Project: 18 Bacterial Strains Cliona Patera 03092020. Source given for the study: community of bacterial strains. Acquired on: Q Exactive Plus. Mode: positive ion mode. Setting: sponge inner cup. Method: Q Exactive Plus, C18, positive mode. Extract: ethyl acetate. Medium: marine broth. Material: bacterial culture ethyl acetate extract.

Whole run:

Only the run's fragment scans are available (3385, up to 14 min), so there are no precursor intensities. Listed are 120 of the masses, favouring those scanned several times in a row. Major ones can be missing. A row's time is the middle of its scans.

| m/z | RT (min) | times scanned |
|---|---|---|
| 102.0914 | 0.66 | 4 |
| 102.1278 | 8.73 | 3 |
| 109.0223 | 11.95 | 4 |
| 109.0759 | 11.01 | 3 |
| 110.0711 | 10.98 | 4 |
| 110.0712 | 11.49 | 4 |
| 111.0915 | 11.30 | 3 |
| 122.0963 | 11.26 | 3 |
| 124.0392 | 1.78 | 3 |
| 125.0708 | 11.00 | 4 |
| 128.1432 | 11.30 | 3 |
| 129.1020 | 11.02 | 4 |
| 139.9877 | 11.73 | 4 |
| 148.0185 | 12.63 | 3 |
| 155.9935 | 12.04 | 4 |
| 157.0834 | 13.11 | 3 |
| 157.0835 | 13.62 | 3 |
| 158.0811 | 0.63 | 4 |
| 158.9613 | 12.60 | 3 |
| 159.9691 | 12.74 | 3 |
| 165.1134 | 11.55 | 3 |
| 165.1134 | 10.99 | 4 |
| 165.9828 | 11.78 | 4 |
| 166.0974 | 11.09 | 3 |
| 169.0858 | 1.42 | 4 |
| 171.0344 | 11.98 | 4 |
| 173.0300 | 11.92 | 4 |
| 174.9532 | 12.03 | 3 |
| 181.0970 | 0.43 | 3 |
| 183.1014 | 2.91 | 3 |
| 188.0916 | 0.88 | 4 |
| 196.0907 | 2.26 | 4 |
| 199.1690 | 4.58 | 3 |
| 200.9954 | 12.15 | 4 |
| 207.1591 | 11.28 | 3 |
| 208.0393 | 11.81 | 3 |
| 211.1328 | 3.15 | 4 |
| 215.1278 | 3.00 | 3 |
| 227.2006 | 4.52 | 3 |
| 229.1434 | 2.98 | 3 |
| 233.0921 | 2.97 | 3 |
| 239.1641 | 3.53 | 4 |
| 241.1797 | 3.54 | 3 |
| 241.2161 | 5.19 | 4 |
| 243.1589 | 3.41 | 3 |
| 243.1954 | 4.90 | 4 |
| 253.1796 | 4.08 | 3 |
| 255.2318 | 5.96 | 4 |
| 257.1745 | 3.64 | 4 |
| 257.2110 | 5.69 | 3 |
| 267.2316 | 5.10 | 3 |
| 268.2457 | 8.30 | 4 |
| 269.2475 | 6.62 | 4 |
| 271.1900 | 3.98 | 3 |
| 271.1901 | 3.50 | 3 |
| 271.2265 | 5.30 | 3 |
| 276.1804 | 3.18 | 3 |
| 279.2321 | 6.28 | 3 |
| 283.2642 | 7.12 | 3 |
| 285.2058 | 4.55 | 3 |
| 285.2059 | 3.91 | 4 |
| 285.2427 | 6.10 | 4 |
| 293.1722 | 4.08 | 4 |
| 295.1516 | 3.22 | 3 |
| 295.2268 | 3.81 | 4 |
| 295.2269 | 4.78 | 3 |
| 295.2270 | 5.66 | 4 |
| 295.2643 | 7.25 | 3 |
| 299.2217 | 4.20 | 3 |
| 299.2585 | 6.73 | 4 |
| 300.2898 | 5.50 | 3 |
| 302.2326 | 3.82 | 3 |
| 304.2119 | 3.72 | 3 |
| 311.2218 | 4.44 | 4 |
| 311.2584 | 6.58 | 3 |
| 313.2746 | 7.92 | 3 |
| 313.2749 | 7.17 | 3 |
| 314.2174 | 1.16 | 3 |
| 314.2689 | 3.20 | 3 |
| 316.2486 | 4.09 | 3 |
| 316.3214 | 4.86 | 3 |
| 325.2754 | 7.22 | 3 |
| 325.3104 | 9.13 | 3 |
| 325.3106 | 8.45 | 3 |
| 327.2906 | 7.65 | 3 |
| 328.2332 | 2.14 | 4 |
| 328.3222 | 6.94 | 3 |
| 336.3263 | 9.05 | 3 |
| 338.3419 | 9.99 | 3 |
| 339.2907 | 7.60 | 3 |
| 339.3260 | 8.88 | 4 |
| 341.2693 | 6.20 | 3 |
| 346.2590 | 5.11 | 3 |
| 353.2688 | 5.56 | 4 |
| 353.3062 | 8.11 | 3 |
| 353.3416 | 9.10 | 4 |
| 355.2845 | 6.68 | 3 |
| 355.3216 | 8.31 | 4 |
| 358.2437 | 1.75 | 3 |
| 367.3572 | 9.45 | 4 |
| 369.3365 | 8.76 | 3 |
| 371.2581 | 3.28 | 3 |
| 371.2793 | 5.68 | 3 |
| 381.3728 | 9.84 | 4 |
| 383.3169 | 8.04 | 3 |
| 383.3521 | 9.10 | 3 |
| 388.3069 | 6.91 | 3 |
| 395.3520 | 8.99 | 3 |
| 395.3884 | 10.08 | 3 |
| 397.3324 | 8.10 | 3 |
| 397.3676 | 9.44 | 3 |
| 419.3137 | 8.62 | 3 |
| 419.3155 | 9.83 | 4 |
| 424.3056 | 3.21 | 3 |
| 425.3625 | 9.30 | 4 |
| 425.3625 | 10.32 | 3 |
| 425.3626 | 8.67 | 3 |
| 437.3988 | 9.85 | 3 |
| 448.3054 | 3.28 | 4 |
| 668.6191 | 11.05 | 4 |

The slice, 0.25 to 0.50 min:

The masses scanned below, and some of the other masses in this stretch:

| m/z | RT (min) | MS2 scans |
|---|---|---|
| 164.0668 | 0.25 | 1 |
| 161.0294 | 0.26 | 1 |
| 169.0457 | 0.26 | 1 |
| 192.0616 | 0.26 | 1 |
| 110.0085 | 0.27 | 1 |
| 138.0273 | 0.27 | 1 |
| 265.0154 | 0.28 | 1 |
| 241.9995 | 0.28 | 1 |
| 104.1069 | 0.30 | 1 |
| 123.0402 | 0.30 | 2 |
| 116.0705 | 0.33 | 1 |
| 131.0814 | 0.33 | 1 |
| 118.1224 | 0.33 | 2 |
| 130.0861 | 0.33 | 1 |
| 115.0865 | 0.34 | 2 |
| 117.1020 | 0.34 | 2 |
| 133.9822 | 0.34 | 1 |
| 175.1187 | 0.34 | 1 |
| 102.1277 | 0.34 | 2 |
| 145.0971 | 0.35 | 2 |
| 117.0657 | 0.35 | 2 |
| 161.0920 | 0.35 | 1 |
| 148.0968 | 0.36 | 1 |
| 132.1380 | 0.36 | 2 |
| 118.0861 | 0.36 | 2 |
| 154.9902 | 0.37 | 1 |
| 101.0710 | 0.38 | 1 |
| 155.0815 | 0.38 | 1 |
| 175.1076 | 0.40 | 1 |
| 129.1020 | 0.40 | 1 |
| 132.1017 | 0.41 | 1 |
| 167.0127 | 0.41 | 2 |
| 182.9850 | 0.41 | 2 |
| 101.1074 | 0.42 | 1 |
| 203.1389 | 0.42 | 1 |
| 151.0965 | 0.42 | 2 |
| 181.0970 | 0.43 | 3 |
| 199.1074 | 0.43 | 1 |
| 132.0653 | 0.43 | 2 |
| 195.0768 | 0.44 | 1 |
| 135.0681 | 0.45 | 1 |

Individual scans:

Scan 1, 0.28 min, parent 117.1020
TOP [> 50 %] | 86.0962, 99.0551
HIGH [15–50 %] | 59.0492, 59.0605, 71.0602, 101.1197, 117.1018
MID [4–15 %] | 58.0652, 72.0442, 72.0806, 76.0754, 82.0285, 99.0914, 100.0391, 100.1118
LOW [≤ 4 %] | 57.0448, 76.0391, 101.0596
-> Ion C5H13N2O+, likely [M+H]+ of C5H12N2O; structure open.

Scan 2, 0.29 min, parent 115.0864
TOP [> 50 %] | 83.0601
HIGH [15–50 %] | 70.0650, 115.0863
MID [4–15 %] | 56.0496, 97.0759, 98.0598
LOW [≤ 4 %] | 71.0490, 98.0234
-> Ion C5H11N2O+, likely [M+H]+ of C5H10N2O; structure open. (p = 0.86).
Fragment ions:
56.0496 C3H6N+ (loss of C2H5NO)
70.0650 C4H8N+ (loss of CH3NO)
83.0601 C4H7N2+ (loss of CH4O)
97.0759 C5H9N2+ (loss of H2O)
98.0598 C5H8NO+ (loss of NH3)
115.0863 C5H11N2O+ (precursor)

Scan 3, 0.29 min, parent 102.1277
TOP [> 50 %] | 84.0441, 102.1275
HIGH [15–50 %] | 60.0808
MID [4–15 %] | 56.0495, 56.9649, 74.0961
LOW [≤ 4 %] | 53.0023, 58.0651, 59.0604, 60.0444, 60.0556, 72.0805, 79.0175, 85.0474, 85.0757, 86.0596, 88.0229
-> Ion formula C6H16N+; adduct and structure open. A better scan would help confirm this.

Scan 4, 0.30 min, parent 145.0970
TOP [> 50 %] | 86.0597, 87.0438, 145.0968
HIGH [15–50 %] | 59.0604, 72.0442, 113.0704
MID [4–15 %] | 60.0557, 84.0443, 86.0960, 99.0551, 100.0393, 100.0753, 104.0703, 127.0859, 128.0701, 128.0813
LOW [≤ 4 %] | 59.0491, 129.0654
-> Ion C6H13N2O2+, likely [M+H]+ of C6H12N2O2; structure open. (p = 0.82).
Fragment ions:
59.0604 C2H7N2+ (loss of C4H6O2)
72.0442 C3H6NO+ (loss of C3H7NO)
84.0443 C4H6NO+ (loss of C2H7NO)
86.0597 C4H8NO+ (loss of C2H5NO)
86.0960 C5H12N+ (loss of CHNO2)
87.0438 C4H7O2+ (loss of C2H6N2)
99.0551 C4H7N2O+ (loss of C2H6O)
100.0393 C4H6NO2+ (loss of C2H7N)
100.0753 C5H10NO+ (loss of CH3NO)
104.0703 C4H10NO2+ (loss of C2H3N)
113.0704 C5H9N2O+ (loss of CH4O)
127.0859 C6H11N2O+ (loss of H2O)
128.0701 C6H10NO2+ (loss of NH3)
145.0968 C6H13N2O2+ (precursor)

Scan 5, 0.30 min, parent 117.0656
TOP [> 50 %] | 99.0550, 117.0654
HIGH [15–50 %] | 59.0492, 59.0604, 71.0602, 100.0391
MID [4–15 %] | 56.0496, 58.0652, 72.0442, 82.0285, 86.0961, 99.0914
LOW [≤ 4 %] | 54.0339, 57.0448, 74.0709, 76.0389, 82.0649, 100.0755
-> Ion C4H9N2O2+, likely [M+H]+ of C4H8N2O2; structure open. (p = 0.84).
Fragment ions:
56.0496 C3H6N+ (loss of CH3NO2)
58.0652 C3H8N+ (loss of CHNO2)
59.0492 C3H7O+ (loss of CH2N2O)
59.0604 C2H7N2+ (loss of C2H2O2)
71.0602 C3H7N2+ (loss of CH2O2)
72.0442 C3H6NO+ (loss of CH3NO)
82.0285 C4H4NO+ (loss of H2O + NH3)
99.0550 C4H7N2O+ (loss of H2O)
100.0391 C4H6NO2+ (loss of NH3)
117.0654 C4H9N2O2+ (precursor)
Ranked candidates for C4H8N2O2 [M+H]+:
4-amino-4-iminobutanoic acid, N=C(N)CCC(=O)O (in silico): 18%
N=CC(N)CC(=O)O (in silico): 4%
something else: 78%

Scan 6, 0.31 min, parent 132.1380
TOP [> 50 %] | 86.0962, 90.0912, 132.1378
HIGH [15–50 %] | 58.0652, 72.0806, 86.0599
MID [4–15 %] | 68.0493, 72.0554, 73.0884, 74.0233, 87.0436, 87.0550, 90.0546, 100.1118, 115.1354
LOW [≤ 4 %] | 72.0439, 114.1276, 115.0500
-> Ion C7H18NO+, likely [M+H]+ of C7H17NO; structure open. (p = 0.77).
Fragment ions:
58.0652 C3H8N+ (loss of C4H10O)
72.0806 C4H10N+ (loss of C3H8O)
86.0962 C5H12N+ (loss of C2H6O)
90.0912 C4H12NO+ (loss of C3H6)
100.1118 C6H14N+ (loss of CH4O)
132.1378 C7H18NO+ (precursor)
Ranked candidates for C7H17NO [M+H]+:
N-methyl-N-propylpropan-1-amine oxide, CCC[N+](C)([O-])CCC (in silico): 13%
something else: 87%

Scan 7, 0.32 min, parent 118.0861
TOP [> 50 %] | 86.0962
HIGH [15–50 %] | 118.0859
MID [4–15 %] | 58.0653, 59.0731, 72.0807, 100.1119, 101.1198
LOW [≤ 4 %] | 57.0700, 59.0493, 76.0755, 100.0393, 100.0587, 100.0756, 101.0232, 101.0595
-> Ion formula C5H12NO2+; adduct and structure open.

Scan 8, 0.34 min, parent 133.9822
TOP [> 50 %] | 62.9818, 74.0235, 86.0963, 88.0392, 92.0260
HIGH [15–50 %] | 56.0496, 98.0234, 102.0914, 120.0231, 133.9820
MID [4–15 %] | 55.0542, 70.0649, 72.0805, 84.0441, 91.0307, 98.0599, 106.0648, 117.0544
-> Unknown.

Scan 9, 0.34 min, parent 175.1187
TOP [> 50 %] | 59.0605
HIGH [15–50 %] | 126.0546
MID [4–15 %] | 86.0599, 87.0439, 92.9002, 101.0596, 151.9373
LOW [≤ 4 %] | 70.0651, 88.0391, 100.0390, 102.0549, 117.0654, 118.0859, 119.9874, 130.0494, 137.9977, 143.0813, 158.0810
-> Ion C6H15N4O2+, likely [M+H]+ of C6H14N4O2; structure open. (p = 0.86).
Fragment ions:
59.0605 C2H7N2+ (loss of C4H8N2O2)
86.0599 C4H8NO+ (loss of C2H7N3O)
87.0439 C4H7O2+ (loss of C2H8N4)
Ranked candidates for C6H14N4O2 [M+H]+:
Hexanedihydrazide, NNC(=O)CCCCC(=O)NN: 6%
Arginine, NC(N)=NCCCC(N)C(=O)O: 4%
something else: 90%

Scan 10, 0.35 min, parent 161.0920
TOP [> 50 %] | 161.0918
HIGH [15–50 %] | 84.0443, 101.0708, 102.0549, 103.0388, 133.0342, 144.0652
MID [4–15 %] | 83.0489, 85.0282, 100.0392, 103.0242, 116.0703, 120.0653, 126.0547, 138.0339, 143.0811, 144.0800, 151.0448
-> Ion formula C6H13N2O3+; adduct and structure open. (p = 0.99).
Fragment ions:
83.0489 C5H7O+ (loss of CH6N2O2)
84.0443 C4H6NO+ (loss of C2H7NO2)
85.0282 C4H5O2+ (loss of C2H8N2O)
100.0392 C4H6NO2+ (loss of C2H7NO)
101.0708 C4H9N2O+ (loss of C2H4O2)
102.0549 C4H8NO2+ (loss of C2H5NO)
103.0388 C4H7O3+ (loss of C2H6N2)
116.0703 C5H10NO2+ (loss of CH3NO)
120.0653 C4H10NO3+ (loss of C2H3N)
126.0547 C6H8NO2+ (loss of H2O + NH3)
143.0811 C6H11N2O2+ (loss of H2O)
144.0652 C6H10NO3+ (loss of NH3)
161.0918 C6H13N2O3+ (precursor)

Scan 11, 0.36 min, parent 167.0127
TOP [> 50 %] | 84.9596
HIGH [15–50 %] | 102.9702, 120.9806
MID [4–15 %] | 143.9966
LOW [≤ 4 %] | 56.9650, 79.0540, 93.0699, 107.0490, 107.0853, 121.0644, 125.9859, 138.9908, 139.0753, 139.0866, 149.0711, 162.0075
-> Likely inorganic or metal-containing ion. (p = 0.80)

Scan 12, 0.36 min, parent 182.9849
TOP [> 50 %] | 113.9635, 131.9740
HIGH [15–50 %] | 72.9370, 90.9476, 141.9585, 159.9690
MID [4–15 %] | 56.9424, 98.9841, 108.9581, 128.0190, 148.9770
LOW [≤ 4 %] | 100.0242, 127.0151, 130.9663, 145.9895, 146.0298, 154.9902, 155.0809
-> Likely inorganic or metal-containing ion. (p = 0.80)

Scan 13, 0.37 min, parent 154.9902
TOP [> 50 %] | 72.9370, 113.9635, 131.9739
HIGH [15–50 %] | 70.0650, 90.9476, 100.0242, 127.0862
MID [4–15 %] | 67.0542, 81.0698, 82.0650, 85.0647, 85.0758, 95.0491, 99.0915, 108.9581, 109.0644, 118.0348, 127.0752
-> Reads as iron adduct ion (FeC4H7N2O+). (p = 0.95)

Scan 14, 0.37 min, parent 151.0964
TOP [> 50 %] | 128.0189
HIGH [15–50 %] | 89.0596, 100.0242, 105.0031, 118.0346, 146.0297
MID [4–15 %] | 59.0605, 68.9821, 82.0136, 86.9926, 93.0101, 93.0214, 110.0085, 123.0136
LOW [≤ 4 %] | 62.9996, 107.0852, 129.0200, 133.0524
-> Ion formula C6H15O4+; adduct and structure open. Some main peaks are unassigned, so the spectrum may be mixed.

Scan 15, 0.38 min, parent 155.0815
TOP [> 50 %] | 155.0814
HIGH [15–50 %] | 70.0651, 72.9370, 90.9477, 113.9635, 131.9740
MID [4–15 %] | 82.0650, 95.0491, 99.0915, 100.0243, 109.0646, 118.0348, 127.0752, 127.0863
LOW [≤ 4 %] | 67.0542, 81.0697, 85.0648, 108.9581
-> Ion formula C7H11N2O2+; adduct and structure open. Some main peaks are unassigned, so the spectrum may be mixed.

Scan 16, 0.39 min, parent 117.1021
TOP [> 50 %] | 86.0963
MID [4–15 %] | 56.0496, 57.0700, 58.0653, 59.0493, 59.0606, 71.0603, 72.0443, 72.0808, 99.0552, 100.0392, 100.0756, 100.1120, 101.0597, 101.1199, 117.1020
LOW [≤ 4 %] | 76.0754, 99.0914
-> Ion C5H13N2O+, likely [M+H]+ of C5H12N2O; structure open.

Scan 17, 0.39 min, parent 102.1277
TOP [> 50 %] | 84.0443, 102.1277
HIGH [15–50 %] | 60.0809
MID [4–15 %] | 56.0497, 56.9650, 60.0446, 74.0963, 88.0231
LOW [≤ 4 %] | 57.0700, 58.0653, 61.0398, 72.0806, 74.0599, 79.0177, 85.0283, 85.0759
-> Ion formula probably C6H16N+. The call may need more than this one scan.

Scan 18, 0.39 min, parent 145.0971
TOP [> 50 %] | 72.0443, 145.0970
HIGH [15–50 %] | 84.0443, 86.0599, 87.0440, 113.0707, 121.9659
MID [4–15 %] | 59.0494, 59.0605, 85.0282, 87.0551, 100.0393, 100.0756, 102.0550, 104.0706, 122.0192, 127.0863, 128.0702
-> Ion formula C6H13N2O2+; adduct and structure open. (p = 1.00).
Fragment ions:
59.0494 C3H7O+ (loss of C3H6N2O)
59.0605 C2H7N2+ (loss of C4H6O2)
72.0443 C3H6NO+ (loss of C3H7NO)
84.0443 C4H6NO+ (loss of C2H7NO)
85.0282 C4H5O2+ (loss of C2H8N2)
86.0599 C4H8NO+ (loss of C2H5NO)
87.0440 C4H7O2+ (loss of C2H6N2)
87.0551 C3H7N2O+ (loss of C3H6O)
100.0393 C4H6NO2+ (loss of C2H7N)
100.0756 C5H10NO+ (loss of CH3NO)
102.0550 C4H8NO2+ (loss of C2H5N)
104.0706 C4H10NO2+ (loss of C2H3N)
113.0707 C5H9N2O+ (loss of CH4O)
127.0863 C6H11N2O+ (loss of H2O)
128.0702 C6H10NO2+ (loss of NH3)
145.0970 C6H13N2O2+ (precursor)

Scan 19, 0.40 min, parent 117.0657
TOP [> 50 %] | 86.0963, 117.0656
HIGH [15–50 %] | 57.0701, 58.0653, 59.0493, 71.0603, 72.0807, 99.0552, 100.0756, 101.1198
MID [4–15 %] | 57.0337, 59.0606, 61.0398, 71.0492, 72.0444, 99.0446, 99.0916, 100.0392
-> Ion C4H9N2O2+, likely [M+H]+ of C4H8N2O2; structure open.

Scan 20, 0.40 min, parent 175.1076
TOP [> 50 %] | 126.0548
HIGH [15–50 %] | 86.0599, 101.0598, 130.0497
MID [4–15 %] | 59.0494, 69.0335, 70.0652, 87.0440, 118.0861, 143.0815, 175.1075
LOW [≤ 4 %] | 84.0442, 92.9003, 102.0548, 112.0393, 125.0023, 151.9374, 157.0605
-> Ion formula C7H15N2O3+; adduct and structure open. (p = 0.99).
Fragment ions:
59.0494 C3H7O+ (loss of C4H8N2O2)
69.0335 C4H5O+ (loss of C3H10N2O2)
70.0652 C4H8N+ (loss of C3H7NO3)
86.0599 C4H8NO+ (loss of C3H7NO2)
87.0440 C4H7O2+ (loss of C3H8N2O)
101.0598 C5H9O2+ (loss of C2H6N2O)
118.0861 C5H12NO2+ (loss of C2H3NO)
126.0548 C6H8NO2+
130.0497 C5H8NO3+ (loss of C2H7N)
143.0815 C6H11N2O2+ (loss of CH4O)
175.1075 C7H15N2O3+ (precursor)

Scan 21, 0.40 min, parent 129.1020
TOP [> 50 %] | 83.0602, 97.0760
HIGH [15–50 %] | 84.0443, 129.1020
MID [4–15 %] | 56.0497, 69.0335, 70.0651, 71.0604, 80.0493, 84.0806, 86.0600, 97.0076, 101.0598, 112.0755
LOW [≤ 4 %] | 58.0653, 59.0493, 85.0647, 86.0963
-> Ion formula C6H13N2O+; adduct and structure open. (p = 0.98).
Fragment ions:
56.0497 C3H6N+ (loss of C3H7NO)
69.0335 C4H5O+ (loss of C2H8N2)
70.0651 C4H8N+ (loss of C2H5NO)
71.0604 C3H7N2+ (loss of C3H6O)
80.0493 C5H6N+
83.0602 C4H7N2+ (loss of C2H6O)
84.0443 C4H6NO+ (loss of C2H7N)
84.0806 C5H10N+ (loss of CH3NO)
86.0600 C4H8NO+ (loss of C2H5N)
97.0760 C5H9N2+ (loss of CH4O)
112.0755 C6H10NO+ (loss of NH3)
129.1020 C6H13N2O+ (precursor)

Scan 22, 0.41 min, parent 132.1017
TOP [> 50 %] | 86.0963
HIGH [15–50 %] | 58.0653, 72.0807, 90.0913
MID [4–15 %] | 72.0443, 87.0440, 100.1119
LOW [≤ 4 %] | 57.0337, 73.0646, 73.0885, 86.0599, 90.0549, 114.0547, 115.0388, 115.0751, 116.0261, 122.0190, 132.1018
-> Ion formula probably C6H14NO2+. Another ion of the same compound would help confirm this. (p = 0.78).
Fragment ions:
58.0653 C3H8N+ (loss of C3H6O2)
72.0443 C3H6NO+ (loss of C3H8O)
72.0807 C4H10N+ (loss of C2H4O2)
86.0963 C5H12N+ (loss of CH2O2)
87.0440 C4H7O2+ (loss of C2H7N)
90.0913 C4H12NO+ (loss of C2H2O)
132.1018 C6H14NO2+ (precursor)

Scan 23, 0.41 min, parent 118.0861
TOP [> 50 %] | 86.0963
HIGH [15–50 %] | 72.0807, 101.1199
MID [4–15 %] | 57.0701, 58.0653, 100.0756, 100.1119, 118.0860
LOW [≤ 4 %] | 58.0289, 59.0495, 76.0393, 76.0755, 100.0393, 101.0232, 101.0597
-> Ion formula C5H12NO2+; adduct and structure open.

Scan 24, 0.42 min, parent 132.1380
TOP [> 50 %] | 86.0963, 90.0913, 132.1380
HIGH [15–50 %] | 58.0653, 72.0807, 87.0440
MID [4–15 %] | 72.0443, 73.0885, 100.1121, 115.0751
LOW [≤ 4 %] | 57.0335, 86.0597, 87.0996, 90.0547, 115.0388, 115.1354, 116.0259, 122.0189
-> Ion C7H18NO+, likely [M+H]+ of C7H17NO; structure open. (p = 0.78). Likely class: Organonitrogen compounds.
Fragment ions:
58.0653 C3H8N+ (loss of C4H10O)
72.0807 C4H10N+ (loss of C3H8O)
86.0963 C5H12N+ (loss of C2H6O)
90.0913 C4H12NO+ (loss of C3H6)
100.1121 C6H14N+ (loss of CH4O)
132.1380 C7H18NO+ (precursor)
Ranked candidates for C7H17NO [M+H]+:
N-methyl-N-propylpropan-1-amine oxide, CCC[N+](C)([O-])CCC (in silico): 13%
something else: 87%

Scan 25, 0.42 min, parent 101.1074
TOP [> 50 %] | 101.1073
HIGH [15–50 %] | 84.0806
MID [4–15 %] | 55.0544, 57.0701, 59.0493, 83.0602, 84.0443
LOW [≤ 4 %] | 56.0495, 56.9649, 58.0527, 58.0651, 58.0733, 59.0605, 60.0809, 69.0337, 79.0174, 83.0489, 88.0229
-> Ion C5H13N2+, likely [M+H]+ of C5H12N2; structure open. (p = 0.99).
Fragment ions:
55.0544 C4H7+ (loss of CH6N2)
57.0701 C4H9+ (loss of CH4N2)
59.0605 C2H7N2+ (loss of C3H6)
84.0806 C5H10N+ (loss of NH3)
101.1073 C5H13N2+ (precursor)
Ranked candidates for C5H12N2 [M+H]+:
3-methylbutanimidamide, CC(C)CC(=N)N: 6%
pentanimidamide, CCCCC(=N)N: 6%
something else: 88%

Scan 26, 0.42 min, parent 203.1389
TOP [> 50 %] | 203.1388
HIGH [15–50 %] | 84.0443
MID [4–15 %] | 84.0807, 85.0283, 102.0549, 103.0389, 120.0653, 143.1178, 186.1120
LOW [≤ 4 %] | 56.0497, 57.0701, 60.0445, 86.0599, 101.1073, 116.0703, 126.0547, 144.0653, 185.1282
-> Ion formula C9H19N2O3+; adduct and structure open. (p = 1.00).
Fragment ions:
56.0497 C3H6N+ (loss of C6H13NO3)
57.0701 C4H9+ (loss of C5H10N2O3)
60.0445 C2H6NO+ (loss of C7H13NO2)
84.0443 C4H6NO+ (loss of C5H13NO2)
84.0807 C5H10N+ (loss of C4H9NO3)
85.0283 C4H5O2+ (loss of C5H14N2O)
86.0599 C4H8NO+ (loss of C5H11NO2)
101.1073 C5H13N2+ (loss of C4H6O3)
102.0549 C4H8NO2+ (loss of C5H11NO)
103.0389 C4H7O3+ (loss of C5H12N2)
116.0703 C5H10NO2+ (loss of C4H9NO)
120.0653 C4H10NO3+ (loss of C5H9N)
126.0547 C6H8NO2+
143.1178 C7H15N2O+ (loss of C2H4O2)
144.0653 C6H10NO3+ (loss of C3H9N)
185.1282 C9H17N2O2+ (loss of H2O)
186.1120 C9H16NO3+ (loss of NH3)
203.1388 C9H19N2O3+ (precursor)

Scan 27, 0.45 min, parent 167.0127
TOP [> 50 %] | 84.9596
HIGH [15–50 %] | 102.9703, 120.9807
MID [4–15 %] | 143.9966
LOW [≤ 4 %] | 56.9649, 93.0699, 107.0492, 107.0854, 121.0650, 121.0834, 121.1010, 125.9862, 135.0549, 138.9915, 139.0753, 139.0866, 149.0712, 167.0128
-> Likely inorganic or metal-containing ion. (p = 0.80)

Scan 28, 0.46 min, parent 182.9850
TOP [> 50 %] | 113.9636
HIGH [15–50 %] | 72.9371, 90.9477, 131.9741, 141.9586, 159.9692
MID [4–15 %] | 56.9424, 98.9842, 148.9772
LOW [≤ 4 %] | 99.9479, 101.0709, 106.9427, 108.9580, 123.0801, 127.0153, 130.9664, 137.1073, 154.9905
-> Likely inorganic or metal-containing ion. (p = 0.80)

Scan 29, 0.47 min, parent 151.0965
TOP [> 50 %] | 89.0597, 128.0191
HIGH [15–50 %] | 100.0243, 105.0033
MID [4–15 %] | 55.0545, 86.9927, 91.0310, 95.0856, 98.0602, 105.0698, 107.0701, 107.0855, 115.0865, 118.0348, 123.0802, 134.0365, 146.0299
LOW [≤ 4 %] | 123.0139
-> Likely Triethylene glycol, OCCOCCOCCO (C6H14O4, [M+H]+). Some main peaks are unassigned, so the spectrum may be mixed.

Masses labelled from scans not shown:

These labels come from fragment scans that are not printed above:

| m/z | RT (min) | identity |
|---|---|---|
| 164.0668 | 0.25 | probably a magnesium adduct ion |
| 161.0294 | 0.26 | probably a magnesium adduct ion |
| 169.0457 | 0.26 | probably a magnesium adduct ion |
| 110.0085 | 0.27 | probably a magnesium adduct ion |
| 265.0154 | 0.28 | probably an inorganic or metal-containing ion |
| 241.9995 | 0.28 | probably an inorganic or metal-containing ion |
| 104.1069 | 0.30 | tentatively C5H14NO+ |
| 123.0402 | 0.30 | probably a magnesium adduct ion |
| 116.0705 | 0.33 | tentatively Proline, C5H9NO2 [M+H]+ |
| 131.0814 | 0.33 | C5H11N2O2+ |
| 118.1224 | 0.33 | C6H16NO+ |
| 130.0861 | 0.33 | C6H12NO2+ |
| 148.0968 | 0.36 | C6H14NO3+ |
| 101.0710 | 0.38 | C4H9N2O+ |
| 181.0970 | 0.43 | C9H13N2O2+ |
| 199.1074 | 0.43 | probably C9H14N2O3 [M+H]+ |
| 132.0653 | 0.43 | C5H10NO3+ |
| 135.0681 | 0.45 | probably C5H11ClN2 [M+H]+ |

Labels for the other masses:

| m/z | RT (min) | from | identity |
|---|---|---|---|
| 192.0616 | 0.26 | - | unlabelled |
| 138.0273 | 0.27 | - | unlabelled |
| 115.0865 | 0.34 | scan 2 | probably C5H10N2O [M+H]+ |
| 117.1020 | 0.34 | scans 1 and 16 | probably C5H12N2O [M+H]+ |
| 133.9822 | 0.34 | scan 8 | unlabelled |
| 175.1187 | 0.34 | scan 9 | probably C6H14N4O2 [M+H]+ |
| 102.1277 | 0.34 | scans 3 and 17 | probably C6H16N+ |
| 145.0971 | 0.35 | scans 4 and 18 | probably C6H12N2O2 [M+H]+ |
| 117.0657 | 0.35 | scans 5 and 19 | probably C4H8N2O2 [M+H]+ |
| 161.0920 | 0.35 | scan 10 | C6H13N2O3+ |
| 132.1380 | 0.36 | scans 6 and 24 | probably C7H17NO [M+H]+ |
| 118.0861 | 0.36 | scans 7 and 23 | probably C5H12NO2+ |
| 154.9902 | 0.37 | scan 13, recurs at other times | probably an iron adduct ion (perhaps background, or a peak's tail) |
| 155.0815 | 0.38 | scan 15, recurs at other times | probably C7H11N2O2+ (the spectrum may be mixed) (perhaps background, or a peak's tail) |
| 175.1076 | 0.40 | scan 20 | C7H15N2O3+ |
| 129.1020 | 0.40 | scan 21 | C6H13N2O+ |
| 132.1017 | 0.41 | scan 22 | tentatively C6H14NO2+ |
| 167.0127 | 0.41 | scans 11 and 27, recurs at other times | probably an inorganic or metal-containing ion (perhaps background, or a peak's tail) |
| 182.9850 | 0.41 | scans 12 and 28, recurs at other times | probably an inorganic or metal-containing ion (perhaps background, or a peak's tail) |
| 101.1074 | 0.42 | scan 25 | probably C5H12N2 [M+H]+ |
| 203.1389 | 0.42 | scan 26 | C9H19N2O3+ |
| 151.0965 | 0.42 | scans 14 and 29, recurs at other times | likely Triethylene glycol, C6H14O4 [M+H]+ (the spectrum may be mixed), usually a lab contaminant (perhaps background, or a peak's tail) |
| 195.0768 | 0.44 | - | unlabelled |